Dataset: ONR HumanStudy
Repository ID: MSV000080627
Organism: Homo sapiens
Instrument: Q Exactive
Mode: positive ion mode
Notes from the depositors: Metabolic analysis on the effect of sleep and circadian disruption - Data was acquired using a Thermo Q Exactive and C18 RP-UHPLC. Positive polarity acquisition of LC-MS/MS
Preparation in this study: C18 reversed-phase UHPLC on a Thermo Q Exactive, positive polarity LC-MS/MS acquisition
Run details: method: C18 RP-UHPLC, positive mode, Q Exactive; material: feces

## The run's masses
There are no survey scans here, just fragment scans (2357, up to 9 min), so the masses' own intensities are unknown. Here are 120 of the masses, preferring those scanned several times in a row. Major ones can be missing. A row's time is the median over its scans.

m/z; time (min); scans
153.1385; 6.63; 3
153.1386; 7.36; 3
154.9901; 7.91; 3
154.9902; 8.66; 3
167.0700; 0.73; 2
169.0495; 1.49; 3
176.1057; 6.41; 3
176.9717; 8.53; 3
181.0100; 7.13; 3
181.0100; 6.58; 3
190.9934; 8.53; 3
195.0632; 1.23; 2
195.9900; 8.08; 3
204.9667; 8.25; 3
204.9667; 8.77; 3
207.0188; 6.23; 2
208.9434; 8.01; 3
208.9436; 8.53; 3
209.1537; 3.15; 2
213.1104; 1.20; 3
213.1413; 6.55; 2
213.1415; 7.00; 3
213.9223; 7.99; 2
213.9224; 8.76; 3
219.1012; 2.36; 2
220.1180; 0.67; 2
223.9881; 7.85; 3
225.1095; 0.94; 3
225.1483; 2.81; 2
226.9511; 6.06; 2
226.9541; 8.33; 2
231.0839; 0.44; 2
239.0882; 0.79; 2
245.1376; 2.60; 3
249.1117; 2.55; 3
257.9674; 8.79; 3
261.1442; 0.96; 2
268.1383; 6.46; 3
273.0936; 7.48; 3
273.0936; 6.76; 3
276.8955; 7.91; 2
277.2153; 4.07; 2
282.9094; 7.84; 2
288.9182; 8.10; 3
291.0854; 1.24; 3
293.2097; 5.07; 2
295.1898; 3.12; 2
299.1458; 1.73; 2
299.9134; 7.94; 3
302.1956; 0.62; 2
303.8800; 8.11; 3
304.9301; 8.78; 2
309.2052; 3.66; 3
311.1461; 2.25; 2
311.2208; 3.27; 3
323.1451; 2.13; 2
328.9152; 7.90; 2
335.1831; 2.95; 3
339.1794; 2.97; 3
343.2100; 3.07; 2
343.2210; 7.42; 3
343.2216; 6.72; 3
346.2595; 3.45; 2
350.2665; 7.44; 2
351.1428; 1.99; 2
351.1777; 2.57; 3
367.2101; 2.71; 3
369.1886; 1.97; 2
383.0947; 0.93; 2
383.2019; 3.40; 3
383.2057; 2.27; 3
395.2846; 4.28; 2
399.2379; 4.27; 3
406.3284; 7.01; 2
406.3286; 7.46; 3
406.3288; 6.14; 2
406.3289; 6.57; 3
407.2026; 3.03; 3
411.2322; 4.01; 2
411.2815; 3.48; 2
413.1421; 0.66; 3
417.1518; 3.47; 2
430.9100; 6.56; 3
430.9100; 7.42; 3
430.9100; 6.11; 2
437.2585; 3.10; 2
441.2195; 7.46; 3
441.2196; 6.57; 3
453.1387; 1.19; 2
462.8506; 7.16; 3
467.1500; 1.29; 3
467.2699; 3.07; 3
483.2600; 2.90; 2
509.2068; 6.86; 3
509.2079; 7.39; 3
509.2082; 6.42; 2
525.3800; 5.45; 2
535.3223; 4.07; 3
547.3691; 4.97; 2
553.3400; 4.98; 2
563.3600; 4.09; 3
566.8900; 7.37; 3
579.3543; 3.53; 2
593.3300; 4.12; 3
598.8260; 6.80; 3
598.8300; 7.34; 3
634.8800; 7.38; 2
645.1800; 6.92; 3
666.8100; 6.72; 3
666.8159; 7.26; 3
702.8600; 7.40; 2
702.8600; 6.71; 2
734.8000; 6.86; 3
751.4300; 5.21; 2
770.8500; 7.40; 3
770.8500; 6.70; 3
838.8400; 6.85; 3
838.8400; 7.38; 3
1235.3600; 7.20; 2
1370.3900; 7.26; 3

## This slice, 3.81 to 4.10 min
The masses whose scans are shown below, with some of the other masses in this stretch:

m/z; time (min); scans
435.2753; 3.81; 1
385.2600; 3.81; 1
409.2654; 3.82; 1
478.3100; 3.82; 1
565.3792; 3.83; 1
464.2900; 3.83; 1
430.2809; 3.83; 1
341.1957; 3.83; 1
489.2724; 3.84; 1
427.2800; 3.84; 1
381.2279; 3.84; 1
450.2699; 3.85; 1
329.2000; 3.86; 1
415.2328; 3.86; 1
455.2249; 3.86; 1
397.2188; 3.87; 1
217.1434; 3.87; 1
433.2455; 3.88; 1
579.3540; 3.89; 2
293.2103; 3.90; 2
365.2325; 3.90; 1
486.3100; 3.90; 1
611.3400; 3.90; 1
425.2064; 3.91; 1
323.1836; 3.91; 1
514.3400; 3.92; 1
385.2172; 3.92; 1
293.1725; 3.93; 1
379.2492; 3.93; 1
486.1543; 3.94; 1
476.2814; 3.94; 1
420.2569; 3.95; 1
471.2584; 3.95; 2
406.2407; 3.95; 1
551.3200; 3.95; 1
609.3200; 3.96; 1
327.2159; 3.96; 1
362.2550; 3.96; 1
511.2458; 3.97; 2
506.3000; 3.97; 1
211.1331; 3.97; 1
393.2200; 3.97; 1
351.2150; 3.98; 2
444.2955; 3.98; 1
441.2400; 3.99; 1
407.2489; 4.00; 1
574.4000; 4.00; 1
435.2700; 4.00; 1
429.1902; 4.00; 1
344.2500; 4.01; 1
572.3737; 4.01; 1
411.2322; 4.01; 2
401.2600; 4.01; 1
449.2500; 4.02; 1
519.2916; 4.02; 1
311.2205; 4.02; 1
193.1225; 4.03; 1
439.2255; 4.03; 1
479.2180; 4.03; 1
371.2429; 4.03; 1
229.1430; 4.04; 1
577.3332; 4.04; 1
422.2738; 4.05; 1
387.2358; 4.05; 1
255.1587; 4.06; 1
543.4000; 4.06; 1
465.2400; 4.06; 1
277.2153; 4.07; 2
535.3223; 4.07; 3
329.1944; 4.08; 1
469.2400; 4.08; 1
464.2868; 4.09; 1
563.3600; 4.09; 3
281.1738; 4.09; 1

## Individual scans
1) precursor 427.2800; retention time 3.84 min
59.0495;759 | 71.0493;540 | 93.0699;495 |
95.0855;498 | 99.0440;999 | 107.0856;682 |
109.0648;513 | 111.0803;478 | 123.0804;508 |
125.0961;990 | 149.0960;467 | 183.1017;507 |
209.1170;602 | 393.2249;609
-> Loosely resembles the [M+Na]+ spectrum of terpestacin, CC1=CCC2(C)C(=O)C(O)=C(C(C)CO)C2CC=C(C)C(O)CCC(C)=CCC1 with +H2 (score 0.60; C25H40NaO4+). Formula candidates: C22H39N2O6+ 0.12. Low-mass fragments fit 107.0856 C8H11+, 95.0855 C7H11+, 93.0699 C7H9+, 59.0495 C3H7O+.

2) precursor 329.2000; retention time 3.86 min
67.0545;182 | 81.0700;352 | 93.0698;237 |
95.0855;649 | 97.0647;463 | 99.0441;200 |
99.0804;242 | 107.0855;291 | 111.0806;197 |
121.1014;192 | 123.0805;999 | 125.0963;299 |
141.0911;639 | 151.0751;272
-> Low-mass fragments fit 107.0855 C8H11+, 95.0855 C7H11+, 93.0698 C7H9+, 81.0700 C6H9+, 67.0545 C5H7+.

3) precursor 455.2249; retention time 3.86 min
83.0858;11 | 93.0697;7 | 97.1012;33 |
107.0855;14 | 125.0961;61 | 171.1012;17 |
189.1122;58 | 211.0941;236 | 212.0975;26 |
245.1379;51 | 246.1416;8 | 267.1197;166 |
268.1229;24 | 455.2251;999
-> Tentative composition C21H36NaO9+.
Peak assignments:
455.2251 precursor
267.1197 C12H20NaO5+
211.0941 C9H16NaO4+
189.1122 C9H17O4+
171.1012 C9H15O3+
107.0855 C8H11+
97.1012 C7H13+
83.0858 C6H11+

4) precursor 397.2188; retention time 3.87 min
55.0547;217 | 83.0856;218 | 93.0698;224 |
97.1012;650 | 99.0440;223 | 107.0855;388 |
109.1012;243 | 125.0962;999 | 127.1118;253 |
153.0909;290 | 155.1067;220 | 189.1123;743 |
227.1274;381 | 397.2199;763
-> Tentative composition C19H34NaO7+. Another ion of the same compound would help confirm this. Confidence 0.68.
Peak assignments:
397.2199 precursor
227.1274 C12H19O4+
189.1123 C9H17O4+
155.1067 C9H15O2+
153.0909 C9H13O2+
127.1118 C8H15O+
109.1012 C8H13+
107.0855 C8H11+
99.0440 C5H7O2+
97.1012 C7H13+
93.0698 C7H9+
83.0856 C6H11+
55.0547 C4H7+

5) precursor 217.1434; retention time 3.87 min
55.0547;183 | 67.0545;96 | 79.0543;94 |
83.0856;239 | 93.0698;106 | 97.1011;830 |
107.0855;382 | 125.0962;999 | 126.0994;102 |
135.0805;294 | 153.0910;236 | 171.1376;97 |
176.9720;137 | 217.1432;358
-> [M+H]+ of C11H20O4; best candidate, uncertain: azelaic acid monoethyl ester, CCOC(=O)CCCCCCCC(=O)O. Confidence 0.54.
Chance of each structure for C11H20O4 [M+H]+:
azelaic acid monoethyl ester, CCOC(=O)CCCCCCCC(=O)O, p=54%
Undecanedioic acid, O=C(O)CCCCCCCCCC(=O)O, p=3%
other, p=43%
Peak assignments:
217.1432 precursor
171.1376 C10H19O2+
153.0910 C9H13O2+
107.0855 C8H11+
97.1011 C7H13+
93.0698 C7H9+
83.0856 C6H11+
79.0543 C6H7+
67.0545 C5H7+
55.0547 C4H7+

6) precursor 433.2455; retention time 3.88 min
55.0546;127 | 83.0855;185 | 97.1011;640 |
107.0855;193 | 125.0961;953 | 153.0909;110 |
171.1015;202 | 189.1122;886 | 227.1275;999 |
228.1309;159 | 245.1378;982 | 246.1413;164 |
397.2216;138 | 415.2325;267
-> Reads as magnesium adduct ion (MgC18H39N3O5S+). Confidence 0.54.

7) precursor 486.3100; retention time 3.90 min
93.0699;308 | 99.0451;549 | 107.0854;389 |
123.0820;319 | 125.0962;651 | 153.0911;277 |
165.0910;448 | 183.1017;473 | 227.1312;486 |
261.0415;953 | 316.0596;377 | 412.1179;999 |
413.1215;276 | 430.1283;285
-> Tentative composition C25H44NO8+. Another ion of the same compound would help confirm this. Confidence 0.57.
Peak assignments:
183.1017 C10H15O3+
165.0910 C10H13O2+
153.0911 C9H13O2+
107.0854 C8H11+
99.0451 C5H7O2+
93.0699 C7H9+

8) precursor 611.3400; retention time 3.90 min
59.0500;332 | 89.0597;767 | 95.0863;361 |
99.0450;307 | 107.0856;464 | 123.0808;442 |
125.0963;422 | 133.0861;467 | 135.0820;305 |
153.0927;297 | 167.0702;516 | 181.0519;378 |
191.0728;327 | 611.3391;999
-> C33H47N4O7+; most likely C33H46N4O7 as [M+H]+. No structure assigned. A better scan would help confirm this. Confidence 0.71.
Peak assignments:
611.3391 precursor
167.0702 C9H11O3+
107.0856 C8H11+
99.0450 C5H7O2+
95.0863 C7H11+
59.0500 C3H7O+

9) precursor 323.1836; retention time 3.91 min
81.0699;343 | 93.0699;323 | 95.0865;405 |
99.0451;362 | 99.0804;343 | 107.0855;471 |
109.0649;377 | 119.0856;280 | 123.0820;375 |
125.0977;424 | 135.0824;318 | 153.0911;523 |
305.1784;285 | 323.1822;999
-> Tentative composition C18H27O5+. A better scan would help confirm this. Confidence 0.73.
Peak assignments:
323.1822 precursor
153.0911 C9H13O2+
119.0856 C9H11+
109.0649 C7H9O+
107.0855 C8H11+
99.0804 C6H11O+
99.0451 C5H7O2+
95.0865 C7H11+
93.0699 C7H9+
81.0699 C6H9+

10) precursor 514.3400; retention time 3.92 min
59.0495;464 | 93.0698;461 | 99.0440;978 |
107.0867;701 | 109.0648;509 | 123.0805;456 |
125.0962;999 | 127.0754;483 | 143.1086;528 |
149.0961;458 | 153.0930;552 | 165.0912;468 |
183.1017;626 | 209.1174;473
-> C27H48NO8+; most likely C27H44O8 as [M+NH4]+. No structure assigned. Confidence 0.80.
Peak assignments:
209.1174 C12H17O3+
183.1017 C10H15O3+
165.0912 C10H13O2+
127.0754 C7H11O2+
109.0648 C7H9O+
107.0867 C8H11+
99.0440 C5H7O2+
93.0698 C7H9+
59.0495 C3H7O+

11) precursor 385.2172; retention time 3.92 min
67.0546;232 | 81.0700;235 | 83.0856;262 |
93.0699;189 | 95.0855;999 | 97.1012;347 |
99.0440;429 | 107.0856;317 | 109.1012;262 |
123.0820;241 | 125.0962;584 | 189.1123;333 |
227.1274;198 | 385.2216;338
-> Low-mass fragments fit 109.1012 C8H13+, 107.0856 C8H11+, 97.1012 C7H13+, 95.0855 C7H11+, 93.0699 C7H9+, 83.0856 C6H11+, 81.0700 C6H9+, 67.0546 C5H7+.

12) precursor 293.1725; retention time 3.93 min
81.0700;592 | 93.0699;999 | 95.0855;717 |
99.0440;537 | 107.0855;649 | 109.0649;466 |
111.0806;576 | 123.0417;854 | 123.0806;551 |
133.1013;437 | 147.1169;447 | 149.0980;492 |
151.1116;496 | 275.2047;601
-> Ion formula C17H25O4+; adduct and structure open. A better scan would help confirm this. Confidence 0.96.
Peak assignments:
151.1116 C10H15O+
147.1169 C11H15+
133.1013 C10H13+
111.0806 C7H11O+
109.0649 C7H9O+
107.0855 C8H11+
99.0440 C5H7O2+
95.0855 C7H11+
93.0699 C7H9+
81.0700 C6H9+

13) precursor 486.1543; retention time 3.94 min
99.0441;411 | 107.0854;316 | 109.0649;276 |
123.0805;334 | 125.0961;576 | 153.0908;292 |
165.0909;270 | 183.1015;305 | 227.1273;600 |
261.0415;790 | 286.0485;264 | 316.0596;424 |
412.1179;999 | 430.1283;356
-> Formula candidates: C28H24NO7+ 0.16. Low-mass fragments fit 107.0854 C8H11+.

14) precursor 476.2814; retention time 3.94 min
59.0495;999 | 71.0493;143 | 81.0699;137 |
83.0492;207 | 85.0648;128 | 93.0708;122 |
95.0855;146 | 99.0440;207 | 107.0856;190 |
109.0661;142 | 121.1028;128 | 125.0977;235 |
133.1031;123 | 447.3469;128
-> C23H42NO9+; most likely C23H38O9 as [M+NH4]+. No structure assigned. Confidence 0.75.
Peak assignments:
109.0661 C7H9O+
107.0856 C8H11+
99.0440 C5H7O2+
95.0855 C7H11+
93.0708 C7H9+
85.0648 C5H9O+
83.0492 C5H7O+
81.0699 C6H9+
71.0493 C4H7O+
59.0495 C3H7O+

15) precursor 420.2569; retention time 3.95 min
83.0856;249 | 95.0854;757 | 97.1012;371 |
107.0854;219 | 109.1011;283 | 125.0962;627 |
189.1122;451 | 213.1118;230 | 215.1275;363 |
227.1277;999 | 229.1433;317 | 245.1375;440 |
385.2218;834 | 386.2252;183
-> Tentative composition C20H38NO8+.
Peak assignments:
385.2218 C20H33O7+
245.1375 C12H21O5+
229.1433 C12H21O4+
227.1277 C12H19O4+
215.1275 C11H19O4+
213.1118 C11H17O4+
189.1122 C9H17O4+
109.1011 C8H13+
107.0854 C8H11+
97.1012 C7H13+
95.0854 C7H11+
83.0856 C6H11+

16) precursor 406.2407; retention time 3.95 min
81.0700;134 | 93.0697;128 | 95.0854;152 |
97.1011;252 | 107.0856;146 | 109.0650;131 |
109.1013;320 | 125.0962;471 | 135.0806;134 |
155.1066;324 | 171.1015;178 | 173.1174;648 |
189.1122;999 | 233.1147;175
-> C19H36NO8+; most likely C19H32O8 as [M+NH4]+. No structure assigned. A better scan would help confirm this. Confidence 0.77.
Chance of each structure for C19H32O8 [M+NH4]+:
9-(8-carboxyoctanoyloxymethoxy)-9-oxononanoic acid, O=C(O)CCCCCCCC(=O)OCOC(=O)CCCCCCCC(=O)O, p=15%
O=C(O)CCCCCCCC(=O)OC(CCCCCCCC(=O)O)C(=O)O (in silico), p=3%
other, p=82%
Peak assignments:
189.1122 C9H17O4+
173.1174 C9H17O3+
171.1015 C9H15O3+
155.1066 C9H15O2+
109.1013 C8H13+
109.0650 C7H9O+
107.0856 C8H11+
97.1011 C7H13+
95.0854 C7H11+
93.0697 C7H9+
81.0700 C6H9+

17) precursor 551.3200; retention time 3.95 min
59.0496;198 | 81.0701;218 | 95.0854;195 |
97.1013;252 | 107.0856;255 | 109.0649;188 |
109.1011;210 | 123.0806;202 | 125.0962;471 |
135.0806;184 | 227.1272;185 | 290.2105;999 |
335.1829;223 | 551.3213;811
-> Tentative composition C30H47O9+. Another ion of the same compound would help confirm this. Confidence 0.64.
Peak assignments:
551.3213 precursor
335.1829 C19H27O5+
227.1272 C12H19O4+
109.1011 C8H13+
109.0649 C7H9O+
107.0856 C8H11+
97.1013 C7H13+
95.0854 C7H11+
81.0701 C6H9+
59.0496 C3H7O+

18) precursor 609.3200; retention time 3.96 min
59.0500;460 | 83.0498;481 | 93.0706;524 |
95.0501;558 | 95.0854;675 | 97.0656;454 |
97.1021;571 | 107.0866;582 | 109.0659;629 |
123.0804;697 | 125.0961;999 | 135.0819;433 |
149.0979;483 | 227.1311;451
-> Low-mass fragments fit 109.0659 C7H9O+, 107.0866 C8H11+, 97.1021 C7H13+, 97.0656 C6H9O+, 95.0854 C7H11+, 95.0501 C6H7O+, 93.0706 C7H9+, 59.0500 C3H7O+.

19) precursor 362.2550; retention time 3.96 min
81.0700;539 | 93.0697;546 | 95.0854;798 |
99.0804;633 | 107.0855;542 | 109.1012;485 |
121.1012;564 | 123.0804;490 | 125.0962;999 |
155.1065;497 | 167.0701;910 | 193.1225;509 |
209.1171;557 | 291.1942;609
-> Ion formula C18H36NO6+; adduct and structure open. Confidence 1.00.
Peak assignments:
291.1942 C18H27O3+
193.1225 C12H17O2+
167.0701 C9H11O3+
155.1065 C9H15O2+
109.1012 C8H13+
107.0855 C8H11+
99.0804 C6H11O+
95.0854 C7H11+
93.0697 C7H9+
81.0700 C6H9+

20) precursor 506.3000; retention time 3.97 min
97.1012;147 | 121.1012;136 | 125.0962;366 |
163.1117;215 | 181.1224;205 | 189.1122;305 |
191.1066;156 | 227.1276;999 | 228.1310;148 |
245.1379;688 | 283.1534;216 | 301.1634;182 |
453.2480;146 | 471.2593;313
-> Tentative composition C24H44NO10+. Confidence 0.88.
Peak assignments:
471.2593 C24H39O9+
453.2480 C24H37O8+
301.1634 C15H25O6+
283.1534 C15H23O5+
245.1379 C12H21O5+
227.1276 C12H19O4+
191.1066 C12H15O2+
189.1122 C9H17O4+
181.1224 C11H17O2+
163.1117 C11H15O+
97.1012 C7H13+

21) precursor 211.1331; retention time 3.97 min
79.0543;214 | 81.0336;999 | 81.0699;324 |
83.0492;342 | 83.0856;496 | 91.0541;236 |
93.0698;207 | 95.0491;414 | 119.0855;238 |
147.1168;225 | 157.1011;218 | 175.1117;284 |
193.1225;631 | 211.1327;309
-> Ion formula C12H19O3+; adduct and structure open. Confidence 1.00.
Peak assignments:
211.1327 precursor
193.1225 C12H17O2+
175.1117 C12H15O+
157.1011 C12H13+
147.1168 C11H15+
119.0855 C9H11+
95.0491 C6H7O+
93.0698 C7H9+
91.0541 C7H7+
83.0856 C6H11+
83.0492 C5H7O+
81.0699 C6H9+
81.0336 C5H5O+
79.0543 C6H7+

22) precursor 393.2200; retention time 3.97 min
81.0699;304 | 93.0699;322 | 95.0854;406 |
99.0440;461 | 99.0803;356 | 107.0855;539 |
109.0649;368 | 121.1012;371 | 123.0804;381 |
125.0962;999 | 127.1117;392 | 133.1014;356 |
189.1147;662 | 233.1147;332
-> Formula candidates: C21H33N2O3S+ 0.15. Low-mass fragments fit 133.1014 C10H13+, 107.0855 C8H11+, 95.0854 C7H11+, 93.0699 C7H9+, 81.0699 C6H9+.

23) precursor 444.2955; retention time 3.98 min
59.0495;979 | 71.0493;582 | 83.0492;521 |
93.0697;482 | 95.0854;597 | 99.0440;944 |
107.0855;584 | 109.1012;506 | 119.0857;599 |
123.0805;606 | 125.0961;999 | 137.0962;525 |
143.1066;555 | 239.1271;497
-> Tentative composition C23H42NO7+. Another ion of the same compound would help confirm this. Confidence 0.64.
Peak assignments:
239.1271 C13H19O4+
143.1066 C8H15O2+
137.0962 C9H13O+
119.0857 C9H11+
109.1012 C8H13+
107.0855 C8H11+
99.0440 C5H7O2+
95.0854 C7H11+
93.0697 C7H9+
83.0492 C5H7O+
71.0493 C4H7O+
59.0495 C3H7O+

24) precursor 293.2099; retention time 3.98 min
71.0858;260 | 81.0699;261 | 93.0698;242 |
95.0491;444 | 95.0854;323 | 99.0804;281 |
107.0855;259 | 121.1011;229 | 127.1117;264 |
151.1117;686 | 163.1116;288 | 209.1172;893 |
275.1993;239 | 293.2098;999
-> Ion formula C18H29O3+; adduct and structure open. Confidence 1.00.
Peak assignments:
293.2098 precursor
275.1993 C18H27O2+
209.1172 C12H17O3+
163.1116 C11H15O+
151.1117 C10H15O+
127.1117 C8H15O+
107.0855 C8H11+
99.0804 C6H11O+
95.0854 C7H11+
95.0491 C6H7O+
93.0698 C7H9+
81.0699 C6H9+
71.0858 C5H11+

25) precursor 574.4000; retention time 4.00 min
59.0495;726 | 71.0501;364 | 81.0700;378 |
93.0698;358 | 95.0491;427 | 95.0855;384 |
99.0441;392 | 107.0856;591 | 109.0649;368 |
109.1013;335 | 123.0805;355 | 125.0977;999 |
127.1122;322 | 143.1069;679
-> Low-mass fragments fit 109.1013 C8H13+, 107.0856 C8H11+, 95.0855 C7H11+, 93.0698 C7H9+, 81.0700 C6H9+, 71.0501 C4H7O+, 59.0495 C3H7O+.

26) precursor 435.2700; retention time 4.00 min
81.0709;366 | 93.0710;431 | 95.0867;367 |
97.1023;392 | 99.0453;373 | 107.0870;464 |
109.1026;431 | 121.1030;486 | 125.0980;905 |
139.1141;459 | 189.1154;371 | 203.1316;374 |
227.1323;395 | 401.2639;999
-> Ion formula C25H39O6+; adduct and structure open. A better scan would help confirm this.

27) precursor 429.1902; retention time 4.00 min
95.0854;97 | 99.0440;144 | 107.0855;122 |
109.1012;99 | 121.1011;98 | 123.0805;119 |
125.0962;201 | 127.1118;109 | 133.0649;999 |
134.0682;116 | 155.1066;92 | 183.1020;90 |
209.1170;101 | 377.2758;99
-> Ion formula C24H29O7+; adduct and structure open. Confidence 0.93.
Peak assignments:
209.1170 C12H17O3+
183.1020 C10H15O3+
155.1066 C9H15O2+
133.0649 C9H9O+
127.1118 C8H15O+
109.1012 C8H13+
107.0855 C8H11+
99.0440 C5H7O2+
95.0854 C7H11+

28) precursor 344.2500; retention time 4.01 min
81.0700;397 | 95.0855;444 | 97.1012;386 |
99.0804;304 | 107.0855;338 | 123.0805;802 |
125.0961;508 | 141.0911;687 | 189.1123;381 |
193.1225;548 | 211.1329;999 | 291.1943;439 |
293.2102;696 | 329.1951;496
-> Low-mass fragments fit 107.0855 C8H11+, 97.1012 C7H13+, 95.0855 C7H11+, 81.0700 C6H9+.

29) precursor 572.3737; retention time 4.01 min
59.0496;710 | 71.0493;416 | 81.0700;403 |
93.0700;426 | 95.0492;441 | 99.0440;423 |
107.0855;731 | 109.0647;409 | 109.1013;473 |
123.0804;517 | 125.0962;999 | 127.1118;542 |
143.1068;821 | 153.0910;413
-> Tentative composition C30H54NO9+. This spectrum alone may not be enough to confirm it. Confidence 0.64.
Peak assignments:
153.0910 C9H13O2+
143.1068 C8H15O2+
127.1118 C8H15O+
109.1013 C8H13+
109.0647 C7H9O+
107.0855 C8H11+
99.0440 C5H7O2+
95.0492 C6H7O+
93.0700 C7H9+
81.0700 C6H9+
71.0493 C4H7O+
59.0496 C3H7O+

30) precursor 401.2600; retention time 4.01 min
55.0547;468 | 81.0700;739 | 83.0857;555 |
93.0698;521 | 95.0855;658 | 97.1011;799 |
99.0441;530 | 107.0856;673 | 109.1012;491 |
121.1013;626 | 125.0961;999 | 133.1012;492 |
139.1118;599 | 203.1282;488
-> Low-mass fragments fit 133.1012 C10H13+, 109.1012 C8H13+, 107.0856 C8H11+, 97.1011 C7H13+, 95.0855 C7H11+, 93.0698 C7H9+, 83.0857 C6H11+, 81.0700 C6H9+, 55.0547 C4H7+.

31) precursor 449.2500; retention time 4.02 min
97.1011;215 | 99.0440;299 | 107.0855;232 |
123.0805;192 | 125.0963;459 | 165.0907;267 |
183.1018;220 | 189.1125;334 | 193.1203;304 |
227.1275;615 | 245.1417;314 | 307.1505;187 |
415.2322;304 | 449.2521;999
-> C23H38NaO7+; most likely C23H38O7 as [M+Na]+. No structure assigned. A better scan would help confirm this. Confidence 0.72.
Peak assignments:
449.2521 precursor
307.1505 C15H24NaO5+
227.1275 C12H19O4+
193.1203 C10H18NaO2+
189.1125 C9H17O4+
183.1018 C10H15O3+
165.0907 C10H13O2+
107.0855 C8H11+
99.0440 C5H7O2+
97.1011 C7H13+

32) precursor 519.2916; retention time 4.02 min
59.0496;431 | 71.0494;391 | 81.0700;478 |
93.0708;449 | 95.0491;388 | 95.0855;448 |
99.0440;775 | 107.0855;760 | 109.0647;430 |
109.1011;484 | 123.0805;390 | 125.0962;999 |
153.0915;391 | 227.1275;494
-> Tentative composition C27H44NaO8+. A better scan would help confirm this. Confidence 0.69.
Peak assignments:
227.1275 C12H19O4+
153.0915 C9H13O2+
109.1011 C8H13+
109.0647 C7H9O+
107.0855 C8H11+
99.0440 C5H7O2+
95.0855 C7H11+
95.0491 C6H7O+
93.0708 C7H9+
81.0700 C6H9+
71.0494 C4H7O+
59.0496 C3H7O+

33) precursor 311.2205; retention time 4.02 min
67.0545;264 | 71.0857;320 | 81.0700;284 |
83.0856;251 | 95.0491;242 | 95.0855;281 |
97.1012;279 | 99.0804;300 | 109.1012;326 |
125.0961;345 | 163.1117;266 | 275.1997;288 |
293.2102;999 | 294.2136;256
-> Ion formula C18H31O4+; adduct and structure open. Confidence 1.00.
Peak assignments:
293.2102 C18H29O3+
275.1997 C18H27O2+
163.1117 C11H15O+
109.1012 C8H13+
99.0804 C6H11O+
97.1012 C7H13+
95.0855 C7H11+
95.0491 C6H7O+
83.0856 C6H11+
81.0700 C6H9+
71.0857 C5H11+
67.0545 C5H7+

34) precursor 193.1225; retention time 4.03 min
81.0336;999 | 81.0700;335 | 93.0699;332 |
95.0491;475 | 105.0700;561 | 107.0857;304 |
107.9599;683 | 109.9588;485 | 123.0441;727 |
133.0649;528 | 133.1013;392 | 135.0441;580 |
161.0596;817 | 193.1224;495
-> Ion formula C12H17O2+; adduct and structure open. Confidence 1.00.
Peak assignments:
193.1224 precursor
135.0441 C8H7O2+
133.1013 C10H13+
133.0649 C9H9O+
123.0441 C7H7O2+
107.0857 C8H11+
105.0700 C8H9+
95.0491 C6H7O+
93.0699 C7H9+
81.0700 C6H9+
81.0336 C5H5O+

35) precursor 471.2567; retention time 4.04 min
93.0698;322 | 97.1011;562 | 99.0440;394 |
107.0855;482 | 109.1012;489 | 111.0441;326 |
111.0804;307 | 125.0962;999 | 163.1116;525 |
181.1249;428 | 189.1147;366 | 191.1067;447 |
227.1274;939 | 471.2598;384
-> Tentative composition C24H39O9+. Confidence 0.88.
Peak assignments:
471.2598 precursor
227.1274 C12H19O4+
191.1067 C12H15O2+
163.1116 C11H15O+
111.0804 C7H11O+
111.0441 C6H7O2+
109.1012 C8H13+
107.0855 C8H11+
99.0440 C5H7O2+
97.1011 C7H13+
93.0698 C7H9+

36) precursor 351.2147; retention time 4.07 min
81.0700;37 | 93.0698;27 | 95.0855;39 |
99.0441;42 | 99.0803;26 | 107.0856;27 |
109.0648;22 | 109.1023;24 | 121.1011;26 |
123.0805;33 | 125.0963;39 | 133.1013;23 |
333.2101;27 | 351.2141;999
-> C20H31O5+; most likely C20H30O5 as [M+H]+. No structure assigned. Confidence 0.78.
Peak assignments:
351.2141 precursor
133.1013 C10H13+
109.1023 C8H13+
109.0648 C7H9O+
107.0856 C8H11+
99.0803 C6H11O+
99.0441 C5H7O2+
95.0855 C7H11+
93.0698 C7H9+
81.0700 C6H9+

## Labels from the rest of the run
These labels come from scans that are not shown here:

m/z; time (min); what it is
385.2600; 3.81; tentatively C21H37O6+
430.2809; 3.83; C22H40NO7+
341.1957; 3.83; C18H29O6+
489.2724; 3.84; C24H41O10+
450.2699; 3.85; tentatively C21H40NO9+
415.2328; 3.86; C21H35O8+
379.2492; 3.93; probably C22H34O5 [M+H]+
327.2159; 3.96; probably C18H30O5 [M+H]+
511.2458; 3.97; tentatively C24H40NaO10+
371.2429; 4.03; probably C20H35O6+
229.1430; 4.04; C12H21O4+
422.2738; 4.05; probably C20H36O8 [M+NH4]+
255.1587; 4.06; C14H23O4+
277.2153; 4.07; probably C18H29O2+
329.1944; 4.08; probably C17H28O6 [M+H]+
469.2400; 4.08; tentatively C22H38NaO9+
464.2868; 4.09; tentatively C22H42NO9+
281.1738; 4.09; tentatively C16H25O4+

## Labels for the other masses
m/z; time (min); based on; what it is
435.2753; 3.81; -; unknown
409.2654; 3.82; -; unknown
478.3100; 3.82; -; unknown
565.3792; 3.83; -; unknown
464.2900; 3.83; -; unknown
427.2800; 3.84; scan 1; unknown
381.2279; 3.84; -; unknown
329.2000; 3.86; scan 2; unknown
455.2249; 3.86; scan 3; tentatively C21H36NaO9+
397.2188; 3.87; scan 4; tentatively C19H34NaO7+
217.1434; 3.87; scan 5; tentatively azelaic acid monoethyl ester, C11H20O4 [M+H]+
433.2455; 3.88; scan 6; probably a magnesium adduct ion
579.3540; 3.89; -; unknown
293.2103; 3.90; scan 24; C18H29O3+
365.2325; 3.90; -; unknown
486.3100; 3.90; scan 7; tentatively C25H44NO8+
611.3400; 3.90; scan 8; probably C33H46N4O7 [M+H]+
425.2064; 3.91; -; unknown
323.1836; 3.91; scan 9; tentatively C18H27O5+
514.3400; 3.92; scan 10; probably C27H44O8 [M+NH4]+
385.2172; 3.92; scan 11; unknown
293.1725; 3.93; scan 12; probably C17H25O4+
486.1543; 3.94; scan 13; unknown
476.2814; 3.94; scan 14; probably C23H38O9 [M+NH4]+
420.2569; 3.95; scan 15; tentatively C20H38NO8+
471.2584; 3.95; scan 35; tentatively C24H39O9+
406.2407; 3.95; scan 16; probably C19H32O8 [M+NH4]+
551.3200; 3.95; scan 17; tentatively C30H47O9+
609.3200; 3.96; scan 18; unknown
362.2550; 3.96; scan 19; C18H36NO6+
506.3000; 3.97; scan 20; tentatively C24H44NO10+
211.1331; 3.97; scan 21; C12H19O3+
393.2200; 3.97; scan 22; unknown
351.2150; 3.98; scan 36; probably C20H30O5 [M+H]+
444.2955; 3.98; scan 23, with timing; probably [M+NH4]+ of the molecule that gives 449.2500 (C23H38O7)
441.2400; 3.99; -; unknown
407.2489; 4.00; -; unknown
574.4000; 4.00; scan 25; unknown
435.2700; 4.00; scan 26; probably C25H39O6+
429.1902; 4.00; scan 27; C24H29O7+
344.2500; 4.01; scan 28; unknown
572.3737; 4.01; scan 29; tentatively C30H54NO9+
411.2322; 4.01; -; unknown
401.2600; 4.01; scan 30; unknown
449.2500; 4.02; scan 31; probably C23H38O7 [M+Na]+
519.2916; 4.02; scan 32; tentatively C27H44NaO8+
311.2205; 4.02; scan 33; C18H31O4+
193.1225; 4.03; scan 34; C12H17O2+
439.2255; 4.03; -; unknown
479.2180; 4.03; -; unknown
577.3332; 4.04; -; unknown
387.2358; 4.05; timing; probably [M+H-H2O]+ of the molecule that gives 422.2738 (C20H36O8)
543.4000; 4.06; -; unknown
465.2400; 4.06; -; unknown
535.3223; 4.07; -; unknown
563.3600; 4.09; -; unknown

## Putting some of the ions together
- At 4.02 min, 2 masses probably come from one molecule, C23H38O7: 449.2500 [M+Na]+ and 444.2955 [M+NH4]+.
- At 4.05 min, 2 masses probably come from one molecule, C20H36O8: 422.2738 [M+NH4]+ and 387.2358 [M+H-H2O]+.